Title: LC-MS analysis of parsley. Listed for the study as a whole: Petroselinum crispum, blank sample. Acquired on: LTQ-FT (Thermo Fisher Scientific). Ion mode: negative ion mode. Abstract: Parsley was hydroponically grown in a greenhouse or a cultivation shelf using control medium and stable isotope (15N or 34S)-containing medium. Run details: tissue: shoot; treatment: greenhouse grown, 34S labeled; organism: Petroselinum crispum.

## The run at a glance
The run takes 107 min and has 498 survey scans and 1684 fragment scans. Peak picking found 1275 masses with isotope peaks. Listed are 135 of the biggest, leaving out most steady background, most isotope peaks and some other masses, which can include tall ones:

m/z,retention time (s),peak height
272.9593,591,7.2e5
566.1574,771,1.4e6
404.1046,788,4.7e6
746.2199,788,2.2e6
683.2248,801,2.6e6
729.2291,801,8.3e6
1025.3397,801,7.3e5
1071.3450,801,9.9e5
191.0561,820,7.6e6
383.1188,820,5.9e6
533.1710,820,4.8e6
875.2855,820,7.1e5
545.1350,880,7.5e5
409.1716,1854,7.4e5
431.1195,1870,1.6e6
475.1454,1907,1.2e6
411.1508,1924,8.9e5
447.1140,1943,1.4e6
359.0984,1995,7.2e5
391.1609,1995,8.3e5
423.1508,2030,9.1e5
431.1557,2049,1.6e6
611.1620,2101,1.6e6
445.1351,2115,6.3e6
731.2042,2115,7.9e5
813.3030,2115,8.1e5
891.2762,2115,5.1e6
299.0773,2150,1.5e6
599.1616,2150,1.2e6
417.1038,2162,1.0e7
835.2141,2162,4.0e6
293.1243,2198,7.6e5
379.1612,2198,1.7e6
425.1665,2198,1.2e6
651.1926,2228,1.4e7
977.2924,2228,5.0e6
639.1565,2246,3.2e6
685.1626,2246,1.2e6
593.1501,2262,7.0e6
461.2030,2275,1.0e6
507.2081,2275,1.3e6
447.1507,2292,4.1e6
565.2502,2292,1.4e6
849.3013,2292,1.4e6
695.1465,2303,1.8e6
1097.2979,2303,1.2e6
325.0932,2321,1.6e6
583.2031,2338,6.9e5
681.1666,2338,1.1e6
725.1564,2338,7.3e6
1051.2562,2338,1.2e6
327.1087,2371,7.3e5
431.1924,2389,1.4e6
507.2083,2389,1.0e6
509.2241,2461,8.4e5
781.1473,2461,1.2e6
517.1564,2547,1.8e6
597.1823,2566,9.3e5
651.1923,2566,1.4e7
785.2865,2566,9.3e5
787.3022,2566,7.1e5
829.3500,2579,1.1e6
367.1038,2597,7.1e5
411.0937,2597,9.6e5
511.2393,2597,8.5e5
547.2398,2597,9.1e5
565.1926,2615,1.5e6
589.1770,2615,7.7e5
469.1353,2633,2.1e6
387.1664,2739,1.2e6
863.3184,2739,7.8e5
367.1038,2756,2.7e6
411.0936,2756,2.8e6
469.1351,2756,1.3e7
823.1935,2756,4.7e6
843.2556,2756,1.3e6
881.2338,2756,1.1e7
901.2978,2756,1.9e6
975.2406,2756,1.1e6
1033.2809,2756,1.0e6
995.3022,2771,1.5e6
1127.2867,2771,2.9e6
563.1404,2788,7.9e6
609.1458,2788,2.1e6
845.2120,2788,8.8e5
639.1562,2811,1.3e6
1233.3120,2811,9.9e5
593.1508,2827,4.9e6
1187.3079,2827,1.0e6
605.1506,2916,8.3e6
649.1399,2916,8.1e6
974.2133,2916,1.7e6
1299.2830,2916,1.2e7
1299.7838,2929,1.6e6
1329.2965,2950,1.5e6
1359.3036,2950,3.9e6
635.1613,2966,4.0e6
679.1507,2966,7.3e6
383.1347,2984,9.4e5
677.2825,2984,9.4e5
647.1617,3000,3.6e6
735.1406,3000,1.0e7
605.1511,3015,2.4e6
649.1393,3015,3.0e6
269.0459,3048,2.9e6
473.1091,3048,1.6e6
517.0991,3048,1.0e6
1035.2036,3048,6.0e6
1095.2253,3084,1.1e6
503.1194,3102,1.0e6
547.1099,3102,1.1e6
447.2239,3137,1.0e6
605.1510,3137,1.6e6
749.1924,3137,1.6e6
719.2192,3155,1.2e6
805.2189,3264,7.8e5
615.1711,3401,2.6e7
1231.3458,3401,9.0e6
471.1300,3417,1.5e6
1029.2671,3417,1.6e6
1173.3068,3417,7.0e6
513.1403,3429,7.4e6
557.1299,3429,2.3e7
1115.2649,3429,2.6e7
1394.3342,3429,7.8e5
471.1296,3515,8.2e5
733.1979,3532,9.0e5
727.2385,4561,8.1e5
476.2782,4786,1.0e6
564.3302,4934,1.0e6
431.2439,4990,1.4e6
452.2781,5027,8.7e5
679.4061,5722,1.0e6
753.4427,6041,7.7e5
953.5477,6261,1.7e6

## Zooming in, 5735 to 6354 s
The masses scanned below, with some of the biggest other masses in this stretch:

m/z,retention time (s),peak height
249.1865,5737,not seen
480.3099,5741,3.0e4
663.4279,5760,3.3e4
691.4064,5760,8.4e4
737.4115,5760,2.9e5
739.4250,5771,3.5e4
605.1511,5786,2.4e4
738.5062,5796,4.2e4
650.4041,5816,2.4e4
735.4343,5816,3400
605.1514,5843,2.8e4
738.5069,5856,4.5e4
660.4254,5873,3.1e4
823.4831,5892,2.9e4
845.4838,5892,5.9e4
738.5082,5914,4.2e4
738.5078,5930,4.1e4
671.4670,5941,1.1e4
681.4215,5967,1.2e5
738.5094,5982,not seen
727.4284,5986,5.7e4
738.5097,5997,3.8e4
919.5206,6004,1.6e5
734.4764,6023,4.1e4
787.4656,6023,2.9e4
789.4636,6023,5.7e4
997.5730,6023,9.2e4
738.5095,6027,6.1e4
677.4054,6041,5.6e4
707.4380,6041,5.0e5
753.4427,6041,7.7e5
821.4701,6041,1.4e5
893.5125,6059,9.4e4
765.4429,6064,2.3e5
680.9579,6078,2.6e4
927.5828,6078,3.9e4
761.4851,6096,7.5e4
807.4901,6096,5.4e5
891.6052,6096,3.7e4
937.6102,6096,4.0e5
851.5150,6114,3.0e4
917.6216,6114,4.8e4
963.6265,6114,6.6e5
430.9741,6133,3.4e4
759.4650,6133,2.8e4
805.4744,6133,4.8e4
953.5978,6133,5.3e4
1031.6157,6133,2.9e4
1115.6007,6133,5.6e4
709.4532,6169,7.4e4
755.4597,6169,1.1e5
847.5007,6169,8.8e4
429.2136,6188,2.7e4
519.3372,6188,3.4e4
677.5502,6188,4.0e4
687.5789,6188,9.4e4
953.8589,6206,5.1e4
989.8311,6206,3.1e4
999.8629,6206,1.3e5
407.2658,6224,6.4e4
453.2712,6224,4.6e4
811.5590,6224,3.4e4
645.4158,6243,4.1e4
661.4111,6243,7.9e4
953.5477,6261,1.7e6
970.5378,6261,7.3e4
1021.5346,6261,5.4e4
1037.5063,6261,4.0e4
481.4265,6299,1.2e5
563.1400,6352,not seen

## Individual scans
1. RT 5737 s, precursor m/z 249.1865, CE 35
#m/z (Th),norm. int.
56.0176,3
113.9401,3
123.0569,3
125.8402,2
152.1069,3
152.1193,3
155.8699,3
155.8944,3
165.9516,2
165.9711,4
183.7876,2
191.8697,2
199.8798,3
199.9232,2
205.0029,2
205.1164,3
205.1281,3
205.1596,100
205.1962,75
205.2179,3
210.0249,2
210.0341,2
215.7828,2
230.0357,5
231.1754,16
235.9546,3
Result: Losses from the precursor: H2O to 231.1754, CO2 to 205.1962. Tentative formulas, best first: C16H25O2-, score 0.87. The first would be C16H26O2 as [M-H]-. Under C16H25O2-: assigned product ions: 231.1754 C16H23O-, 205.1962 C15H25-, 205.1596 C14H21O-. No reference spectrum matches.

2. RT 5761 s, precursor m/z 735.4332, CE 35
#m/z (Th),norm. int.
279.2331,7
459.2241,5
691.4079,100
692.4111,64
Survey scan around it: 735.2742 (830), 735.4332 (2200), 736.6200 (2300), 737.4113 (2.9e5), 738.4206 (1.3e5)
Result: Ion formula probably C40H63O12-. Estimated probability 0.65.
Peak assignments: 692.4111 C38H60O11-•; 691.4079 C38H59O11- loss of C2H4O; 459.2241 C22H35O10-; 279.2331 C18H31O2-

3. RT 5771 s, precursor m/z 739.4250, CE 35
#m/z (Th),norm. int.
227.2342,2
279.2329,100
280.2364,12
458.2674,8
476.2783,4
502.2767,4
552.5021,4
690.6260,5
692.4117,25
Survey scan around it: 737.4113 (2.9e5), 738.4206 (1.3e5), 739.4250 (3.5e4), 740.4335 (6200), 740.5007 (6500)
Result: No formula scored well. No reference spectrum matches.

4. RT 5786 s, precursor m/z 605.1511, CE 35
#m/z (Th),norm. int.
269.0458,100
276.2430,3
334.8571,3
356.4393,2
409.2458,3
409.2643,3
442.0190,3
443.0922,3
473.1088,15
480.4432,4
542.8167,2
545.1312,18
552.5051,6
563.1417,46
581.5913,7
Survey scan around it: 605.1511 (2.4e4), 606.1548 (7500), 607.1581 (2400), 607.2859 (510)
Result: Composition C28H29O15-; not identified further. Estimated probability 1.00.
Peak assignments: 563.1417 C26H27O14- loss of C2H2O; 545.1312 C26H25O13- loss of C2H4O2; 473.1088 C23H21O11-; 269.0458 C15H9O5-

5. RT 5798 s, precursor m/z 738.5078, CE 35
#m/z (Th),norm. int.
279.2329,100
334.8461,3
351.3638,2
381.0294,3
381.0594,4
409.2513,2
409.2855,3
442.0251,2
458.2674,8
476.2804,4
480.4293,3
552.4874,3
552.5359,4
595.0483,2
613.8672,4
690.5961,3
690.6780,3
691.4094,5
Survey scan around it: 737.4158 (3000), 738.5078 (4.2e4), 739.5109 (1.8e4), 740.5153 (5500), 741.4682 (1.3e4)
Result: C41H73NO8P-; most likely C41H74NO8P as [M-H]-. No structure assigned. Estimated probability 0.92. Class: Glycerophospholipids.
Peak assignments: 458.2674 C23H41NO6P-; 279.2329 C18H31O2-

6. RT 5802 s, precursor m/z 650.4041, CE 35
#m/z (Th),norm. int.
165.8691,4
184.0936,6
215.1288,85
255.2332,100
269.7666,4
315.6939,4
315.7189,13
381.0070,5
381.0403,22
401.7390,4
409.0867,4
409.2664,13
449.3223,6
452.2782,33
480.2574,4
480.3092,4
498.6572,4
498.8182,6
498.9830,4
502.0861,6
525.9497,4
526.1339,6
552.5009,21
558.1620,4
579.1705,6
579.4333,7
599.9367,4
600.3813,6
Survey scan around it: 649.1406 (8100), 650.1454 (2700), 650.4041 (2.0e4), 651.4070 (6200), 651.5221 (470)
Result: Ion formula probably C32H61NO10P-. Estimated probability 0.57.
Peak assignments: 480.3092 C23H47NO7P-; 452.2782 C21H43NO7P-; 255.2332 C16H31O2-; 215.1288 C11H19O4-

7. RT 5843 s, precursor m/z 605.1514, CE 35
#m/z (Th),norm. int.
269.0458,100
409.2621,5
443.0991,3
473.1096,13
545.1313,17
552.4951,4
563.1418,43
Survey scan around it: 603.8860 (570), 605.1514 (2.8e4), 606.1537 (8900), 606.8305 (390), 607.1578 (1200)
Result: Composition C28H29O15-; not identified further. Estimated probability 1.00.
Peak assignments: 563.1418 C26H27O14- loss of C2H2O; 545.1313 C26H25O13- loss of C2H4O2; 473.1096 C23H21O11-; 269.0458 C15H9O5-

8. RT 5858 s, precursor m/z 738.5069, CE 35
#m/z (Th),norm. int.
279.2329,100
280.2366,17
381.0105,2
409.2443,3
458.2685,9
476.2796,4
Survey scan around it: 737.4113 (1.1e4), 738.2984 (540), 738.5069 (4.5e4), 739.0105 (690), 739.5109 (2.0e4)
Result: C41H73NO8P-; most likely C41H74NO8P as [M-H]-. No structure assigned. Estimated probability 0.94. Class: Glycerophospholipids.
Peak assignments: 476.2796 C23H43NO7P-; 458.2685 C23H41NO6P-; 279.2329 C18H31O2-

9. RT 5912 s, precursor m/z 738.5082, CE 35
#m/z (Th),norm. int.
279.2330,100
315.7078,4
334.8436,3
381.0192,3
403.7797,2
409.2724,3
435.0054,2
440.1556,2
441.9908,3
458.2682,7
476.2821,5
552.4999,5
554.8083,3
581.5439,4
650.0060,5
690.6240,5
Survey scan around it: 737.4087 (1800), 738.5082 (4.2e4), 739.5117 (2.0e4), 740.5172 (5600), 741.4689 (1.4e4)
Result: C41H73NO8P-; most likely C41H74NO8P as [M-H]-. No structure assigned. Estimated probability 0.96. Class: Glycerophospholipids.
Peak assignments: 552.4999 C34H66NO4-; 458.2682 C23H41NO6P-; 279.2330 C18H31O2-

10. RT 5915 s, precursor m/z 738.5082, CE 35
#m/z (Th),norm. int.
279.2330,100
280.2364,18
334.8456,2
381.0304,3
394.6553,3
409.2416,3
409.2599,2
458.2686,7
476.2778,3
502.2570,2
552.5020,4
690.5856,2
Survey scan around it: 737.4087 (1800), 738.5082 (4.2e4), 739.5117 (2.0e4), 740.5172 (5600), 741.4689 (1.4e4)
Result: C41H73NO8P-; most likely C41H74NO8P as [M-H]-. No structure assigned. Estimated probability 0.95. Class: Glycerophospholipids.
Peak assignments: 552.5020 C34H66NO4-; 458.2686 C23H41NO6P-; 279.2330 C18H31O2-

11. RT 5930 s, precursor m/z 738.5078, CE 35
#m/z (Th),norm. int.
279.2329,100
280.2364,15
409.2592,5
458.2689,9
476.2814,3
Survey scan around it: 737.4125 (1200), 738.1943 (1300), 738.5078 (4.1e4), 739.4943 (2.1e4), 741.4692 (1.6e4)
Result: C41H73NO8P-; most likely C41H74NO8P as [M-H]-. No structure assigned. Estimated probability 0.96.
Peak assignments: 458.2689 C23H41NO6P-; 279.2329 C18H31O2-

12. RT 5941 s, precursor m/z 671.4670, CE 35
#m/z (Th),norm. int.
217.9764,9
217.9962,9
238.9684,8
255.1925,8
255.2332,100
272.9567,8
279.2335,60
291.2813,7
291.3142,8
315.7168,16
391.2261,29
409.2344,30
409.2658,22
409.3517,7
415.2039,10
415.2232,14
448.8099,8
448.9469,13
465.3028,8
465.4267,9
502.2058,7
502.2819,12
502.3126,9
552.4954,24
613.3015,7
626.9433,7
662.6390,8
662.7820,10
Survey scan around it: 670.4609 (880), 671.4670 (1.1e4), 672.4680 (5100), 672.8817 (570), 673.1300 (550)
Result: Likely the lipid PA 34:2 (C37H69O8P, [M-H]-). Estimated probability 0.74.
Peak assignments: 409.2344 C19H38O7P-; 391.2261 C19H36O6P-; 279.2335 C18H31O2-; 255.2332 C16H31O2-

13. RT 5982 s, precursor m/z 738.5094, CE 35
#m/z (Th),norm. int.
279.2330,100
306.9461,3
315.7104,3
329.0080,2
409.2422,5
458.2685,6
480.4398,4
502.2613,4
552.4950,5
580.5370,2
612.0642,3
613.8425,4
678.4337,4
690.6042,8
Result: C41H73NO8P-; most likely C41H74NO8P as [M-H]-. No structure assigned. Estimated probability 0.77. Class: Glycerophospholipids.
Peak assignments: 458.2685 C23H41NO6P-; 279.2330 C18H31O2-

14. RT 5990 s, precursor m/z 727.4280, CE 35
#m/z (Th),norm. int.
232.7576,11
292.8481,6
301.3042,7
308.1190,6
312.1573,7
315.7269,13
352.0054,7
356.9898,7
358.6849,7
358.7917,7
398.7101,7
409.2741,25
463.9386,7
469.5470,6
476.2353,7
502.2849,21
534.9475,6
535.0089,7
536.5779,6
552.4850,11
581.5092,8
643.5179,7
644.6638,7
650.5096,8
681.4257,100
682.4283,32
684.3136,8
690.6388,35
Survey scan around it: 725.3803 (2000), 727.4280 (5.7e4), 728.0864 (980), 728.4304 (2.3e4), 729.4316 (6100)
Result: Ion formula probably C38H63O13-.

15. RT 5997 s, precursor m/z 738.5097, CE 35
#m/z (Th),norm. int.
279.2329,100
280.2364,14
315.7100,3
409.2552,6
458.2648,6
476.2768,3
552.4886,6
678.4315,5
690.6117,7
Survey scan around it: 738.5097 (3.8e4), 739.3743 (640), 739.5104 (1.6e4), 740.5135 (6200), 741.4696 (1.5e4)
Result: No formula scored well. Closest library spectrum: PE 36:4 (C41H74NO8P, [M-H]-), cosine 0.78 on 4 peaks; too weak to name it.

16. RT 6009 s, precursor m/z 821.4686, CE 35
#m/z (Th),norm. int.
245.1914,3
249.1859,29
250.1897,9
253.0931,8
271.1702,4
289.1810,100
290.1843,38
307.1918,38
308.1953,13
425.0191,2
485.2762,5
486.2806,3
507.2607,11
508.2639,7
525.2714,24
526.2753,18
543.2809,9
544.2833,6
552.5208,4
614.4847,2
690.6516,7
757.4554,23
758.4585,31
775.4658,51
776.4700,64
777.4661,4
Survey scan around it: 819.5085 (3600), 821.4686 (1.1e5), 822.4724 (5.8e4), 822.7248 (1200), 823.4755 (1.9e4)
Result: Ion formula probably C44H69O14-. Estimated probability 0.54.
Peak assignments: 776.4700 C43H68O12-•; 775.4658 C43H67O12- loss of CH2O2; 758.4585 C43H66O11-•; 757.4554 C43H65O11- loss of CH2O2 + H2O; 543.2809 C27H43O11-; 525.2714 C27H41O10-; 507.2607 C27H39O9-; 485.2762 C25H41O9-; 307.1918 C18H27O4-; 289.1810 C18H25O3-; 253.0931 C9H17O8-; 249.1859 C16H25O2-

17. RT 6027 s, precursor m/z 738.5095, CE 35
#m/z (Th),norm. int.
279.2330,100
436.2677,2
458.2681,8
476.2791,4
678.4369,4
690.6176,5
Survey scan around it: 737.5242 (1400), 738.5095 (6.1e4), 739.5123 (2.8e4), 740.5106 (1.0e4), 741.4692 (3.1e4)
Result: Lipid PE 36:4 (C41H74NO8P, [M-H]-); chains and positions are not fixed. Estimated probability 0.94.
Peak assignments: 476.2791 C23H43NO7P-; 458.2681 C23H41NO6P-; 279.2330 C18H31O2-

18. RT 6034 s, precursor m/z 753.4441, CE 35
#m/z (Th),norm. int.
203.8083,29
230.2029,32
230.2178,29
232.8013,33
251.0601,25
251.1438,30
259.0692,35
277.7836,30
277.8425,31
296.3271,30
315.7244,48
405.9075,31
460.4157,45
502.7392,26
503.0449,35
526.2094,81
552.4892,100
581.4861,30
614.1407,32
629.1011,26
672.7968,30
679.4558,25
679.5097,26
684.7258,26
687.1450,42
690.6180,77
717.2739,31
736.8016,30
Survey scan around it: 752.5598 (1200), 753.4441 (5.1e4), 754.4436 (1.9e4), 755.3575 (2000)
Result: Ion formula probably C40H65O13-. This scan alone may not settle the call. Much of the strong signal is not assigned to this ion.

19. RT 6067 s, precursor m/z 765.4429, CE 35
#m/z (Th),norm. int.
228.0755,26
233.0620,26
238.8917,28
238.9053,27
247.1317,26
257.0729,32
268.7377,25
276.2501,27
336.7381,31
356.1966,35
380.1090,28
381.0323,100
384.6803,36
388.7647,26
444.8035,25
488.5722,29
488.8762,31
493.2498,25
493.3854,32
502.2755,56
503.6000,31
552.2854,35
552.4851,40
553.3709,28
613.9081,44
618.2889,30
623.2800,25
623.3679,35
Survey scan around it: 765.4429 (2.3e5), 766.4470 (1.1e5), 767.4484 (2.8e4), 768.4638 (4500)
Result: Ion formula probably C41H65O13-. This scan alone may not settle the call. Much of the strong signal is not assigned to this ion.

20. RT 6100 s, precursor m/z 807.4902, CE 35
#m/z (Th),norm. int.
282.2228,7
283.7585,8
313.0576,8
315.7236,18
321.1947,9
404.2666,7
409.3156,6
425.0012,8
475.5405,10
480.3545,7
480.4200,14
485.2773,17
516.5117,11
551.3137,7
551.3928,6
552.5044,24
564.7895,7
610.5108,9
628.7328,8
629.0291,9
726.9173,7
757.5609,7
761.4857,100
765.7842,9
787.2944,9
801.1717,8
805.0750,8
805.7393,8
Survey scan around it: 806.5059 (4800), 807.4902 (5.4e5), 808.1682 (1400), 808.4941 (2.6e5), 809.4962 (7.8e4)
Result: Ion formula probably C44H71O13-. Estimated probability 0.66.
Peak assignments: 761.4857 C43H69O11- loss of CH2O2; 485.2773 C25H41O9-; 409.3156 C21H45O7-; 313.0576 C13H13O9-

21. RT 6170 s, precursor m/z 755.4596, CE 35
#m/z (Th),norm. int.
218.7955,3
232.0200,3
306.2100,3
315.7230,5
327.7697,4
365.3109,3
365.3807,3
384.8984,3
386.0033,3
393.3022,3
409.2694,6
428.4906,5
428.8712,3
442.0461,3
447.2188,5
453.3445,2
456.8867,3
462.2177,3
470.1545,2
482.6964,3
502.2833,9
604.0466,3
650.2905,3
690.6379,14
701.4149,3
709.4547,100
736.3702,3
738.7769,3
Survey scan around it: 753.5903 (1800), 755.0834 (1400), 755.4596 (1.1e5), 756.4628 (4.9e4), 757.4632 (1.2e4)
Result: Ion formula probably C40H67O13-. Estimated probability 0.54.
Peak assignments: 709.4547 C39H65O11- loss of CH2O2

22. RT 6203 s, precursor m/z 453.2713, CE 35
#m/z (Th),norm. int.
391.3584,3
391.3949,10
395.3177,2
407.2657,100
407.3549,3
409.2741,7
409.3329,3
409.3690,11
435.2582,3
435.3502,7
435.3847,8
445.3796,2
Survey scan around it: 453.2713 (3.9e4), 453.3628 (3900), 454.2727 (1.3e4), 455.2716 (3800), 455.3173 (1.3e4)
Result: Losses from the precursor: CH2O2 to 407.2657. Tentative formulas, best first: C21H41O10-, score 0.64; C22H37N4O6-, score 0.36. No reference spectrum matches.

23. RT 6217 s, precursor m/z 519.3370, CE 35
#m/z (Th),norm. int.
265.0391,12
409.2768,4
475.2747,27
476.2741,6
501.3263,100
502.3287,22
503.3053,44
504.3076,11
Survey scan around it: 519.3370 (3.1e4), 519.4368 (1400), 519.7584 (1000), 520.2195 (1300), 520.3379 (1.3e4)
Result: Losses from the precursor: H2O to 501.3263. Tentative formulas, best first: C27H51O7S-, score 0.29. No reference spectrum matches.

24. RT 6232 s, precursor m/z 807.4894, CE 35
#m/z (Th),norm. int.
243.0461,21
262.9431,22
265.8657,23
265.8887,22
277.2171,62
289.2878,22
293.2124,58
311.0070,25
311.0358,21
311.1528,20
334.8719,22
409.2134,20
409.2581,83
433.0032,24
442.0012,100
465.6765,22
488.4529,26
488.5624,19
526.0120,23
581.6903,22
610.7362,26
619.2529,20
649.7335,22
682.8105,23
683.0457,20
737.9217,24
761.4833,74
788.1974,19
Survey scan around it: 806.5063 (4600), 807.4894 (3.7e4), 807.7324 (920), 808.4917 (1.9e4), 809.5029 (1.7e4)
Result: Ion formula probably C44H71O13-. Much of the strong signal is not assigned to this ion.

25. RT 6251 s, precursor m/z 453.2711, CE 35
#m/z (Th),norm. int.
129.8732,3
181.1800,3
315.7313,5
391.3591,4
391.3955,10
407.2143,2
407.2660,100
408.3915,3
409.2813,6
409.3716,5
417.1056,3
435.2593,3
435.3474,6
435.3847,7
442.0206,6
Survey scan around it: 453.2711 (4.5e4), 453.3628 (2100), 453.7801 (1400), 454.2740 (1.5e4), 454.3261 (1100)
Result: Losses from the precursor: CH2O2 to 407.2660. Tentative formulas, best first: C21H41O10-, score 0.73; C22H37N4O6-, score 0.27. Under C21H41O10-: assigned ions: 409.2813 C20H41O8-, 407.2660 C20H39O8-. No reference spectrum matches.

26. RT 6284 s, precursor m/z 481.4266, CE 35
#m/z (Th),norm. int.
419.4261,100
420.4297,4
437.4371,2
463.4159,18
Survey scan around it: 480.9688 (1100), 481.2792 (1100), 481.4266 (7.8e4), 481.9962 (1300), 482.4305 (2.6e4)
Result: C30H57O4-; most likely C30H58O4 as [M-H]-. No structure assigned. Estimated probability 0.98. Class: Fatty Acyls.
Peak assignments: 463.4159 C30H55O3- loss of H2O; 419.4261 C29H55O- loss of CH2O3

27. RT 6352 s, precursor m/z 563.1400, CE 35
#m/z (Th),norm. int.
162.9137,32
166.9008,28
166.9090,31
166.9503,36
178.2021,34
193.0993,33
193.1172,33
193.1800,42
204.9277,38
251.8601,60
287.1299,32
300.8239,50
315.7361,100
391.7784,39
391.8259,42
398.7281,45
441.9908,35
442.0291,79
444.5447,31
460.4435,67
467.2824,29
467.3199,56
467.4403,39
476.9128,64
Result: Ion formula probably C26H27O14-. Much of the strong signal is not assigned to this ion.

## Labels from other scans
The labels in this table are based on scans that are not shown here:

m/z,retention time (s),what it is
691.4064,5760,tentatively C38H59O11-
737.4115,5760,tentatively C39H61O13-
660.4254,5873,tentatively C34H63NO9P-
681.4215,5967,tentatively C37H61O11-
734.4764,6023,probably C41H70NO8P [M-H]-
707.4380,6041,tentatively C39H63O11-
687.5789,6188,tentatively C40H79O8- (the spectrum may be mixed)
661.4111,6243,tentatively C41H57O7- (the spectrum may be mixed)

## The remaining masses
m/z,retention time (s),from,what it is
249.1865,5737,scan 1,unknown
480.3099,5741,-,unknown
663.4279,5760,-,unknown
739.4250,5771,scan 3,unknown
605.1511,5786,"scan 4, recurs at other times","C28H29O15- (perhaps background, or a peak's tail)"
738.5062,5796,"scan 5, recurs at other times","probably C41H74NO8P [M-H]- (perhaps background, or a peak's tail)"
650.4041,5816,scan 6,tentatively C32H61NO10P-
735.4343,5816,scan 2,tentatively C40H63O12-
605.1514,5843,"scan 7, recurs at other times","C28H29O15- (perhaps background, or a peak's tail)"
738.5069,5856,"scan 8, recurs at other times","probably C41H74NO8P [M-H]- (perhaps background, or a peak's tail)"
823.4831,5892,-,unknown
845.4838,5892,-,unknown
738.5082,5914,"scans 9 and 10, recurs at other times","probably C41H74NO8P [M-H]- (perhaps background, or a peak's tail)"
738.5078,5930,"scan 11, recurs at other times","probably C41H74NO8P [M-H]- (perhaps background, or a peak's tail)"
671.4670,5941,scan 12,"likely PA 34:2, C37H69O8P [M-H]-"
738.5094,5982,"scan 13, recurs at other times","probably C41H74NO8P [M-H]- (not in the survey scan, so doubtful) (perhaps background, or a peak's tail)"
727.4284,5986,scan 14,tentatively C38H63O13-
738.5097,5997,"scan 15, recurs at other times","unknown (perhaps background, or a peak's tail)"
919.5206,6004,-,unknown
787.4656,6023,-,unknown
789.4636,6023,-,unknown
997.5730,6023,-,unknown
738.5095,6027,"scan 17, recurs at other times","PE 36:4, C41H74NO8P [M-H]- (perhaps background, or a peak's tail)"
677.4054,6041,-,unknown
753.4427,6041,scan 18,tentatively C40H65O13- (the spectrum may be mixed)
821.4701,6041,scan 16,tentatively C44H69O14-
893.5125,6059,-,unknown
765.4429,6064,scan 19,tentatively C41H65O13- (the spectrum may be mixed)
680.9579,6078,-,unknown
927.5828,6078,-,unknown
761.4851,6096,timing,probably an in-source fragment of the molecule that gives 807.4901 (tentatively C44H71O13-)
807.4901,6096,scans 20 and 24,tentatively C44H71O13-
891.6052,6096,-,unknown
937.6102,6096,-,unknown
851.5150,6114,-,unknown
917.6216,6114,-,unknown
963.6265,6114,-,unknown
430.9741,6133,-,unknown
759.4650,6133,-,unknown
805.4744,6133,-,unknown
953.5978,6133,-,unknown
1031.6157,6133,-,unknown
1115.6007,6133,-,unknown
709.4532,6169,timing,probably an in-source fragment of the molecule that gives 755.4597 (tentatively C40H67O13-)
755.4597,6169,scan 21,tentatively C40H67O13-
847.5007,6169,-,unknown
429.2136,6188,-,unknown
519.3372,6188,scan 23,unknown
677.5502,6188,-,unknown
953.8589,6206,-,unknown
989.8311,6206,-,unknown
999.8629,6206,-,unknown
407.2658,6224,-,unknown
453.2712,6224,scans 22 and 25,unknown
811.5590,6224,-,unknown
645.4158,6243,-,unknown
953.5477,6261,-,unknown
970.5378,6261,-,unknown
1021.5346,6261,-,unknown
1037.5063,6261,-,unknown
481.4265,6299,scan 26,probably C30H58O4 [M-H]-
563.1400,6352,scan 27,"tentatively C26H27O14- (the spectrum may be mixed) (not in the survey scan, so doubtful)"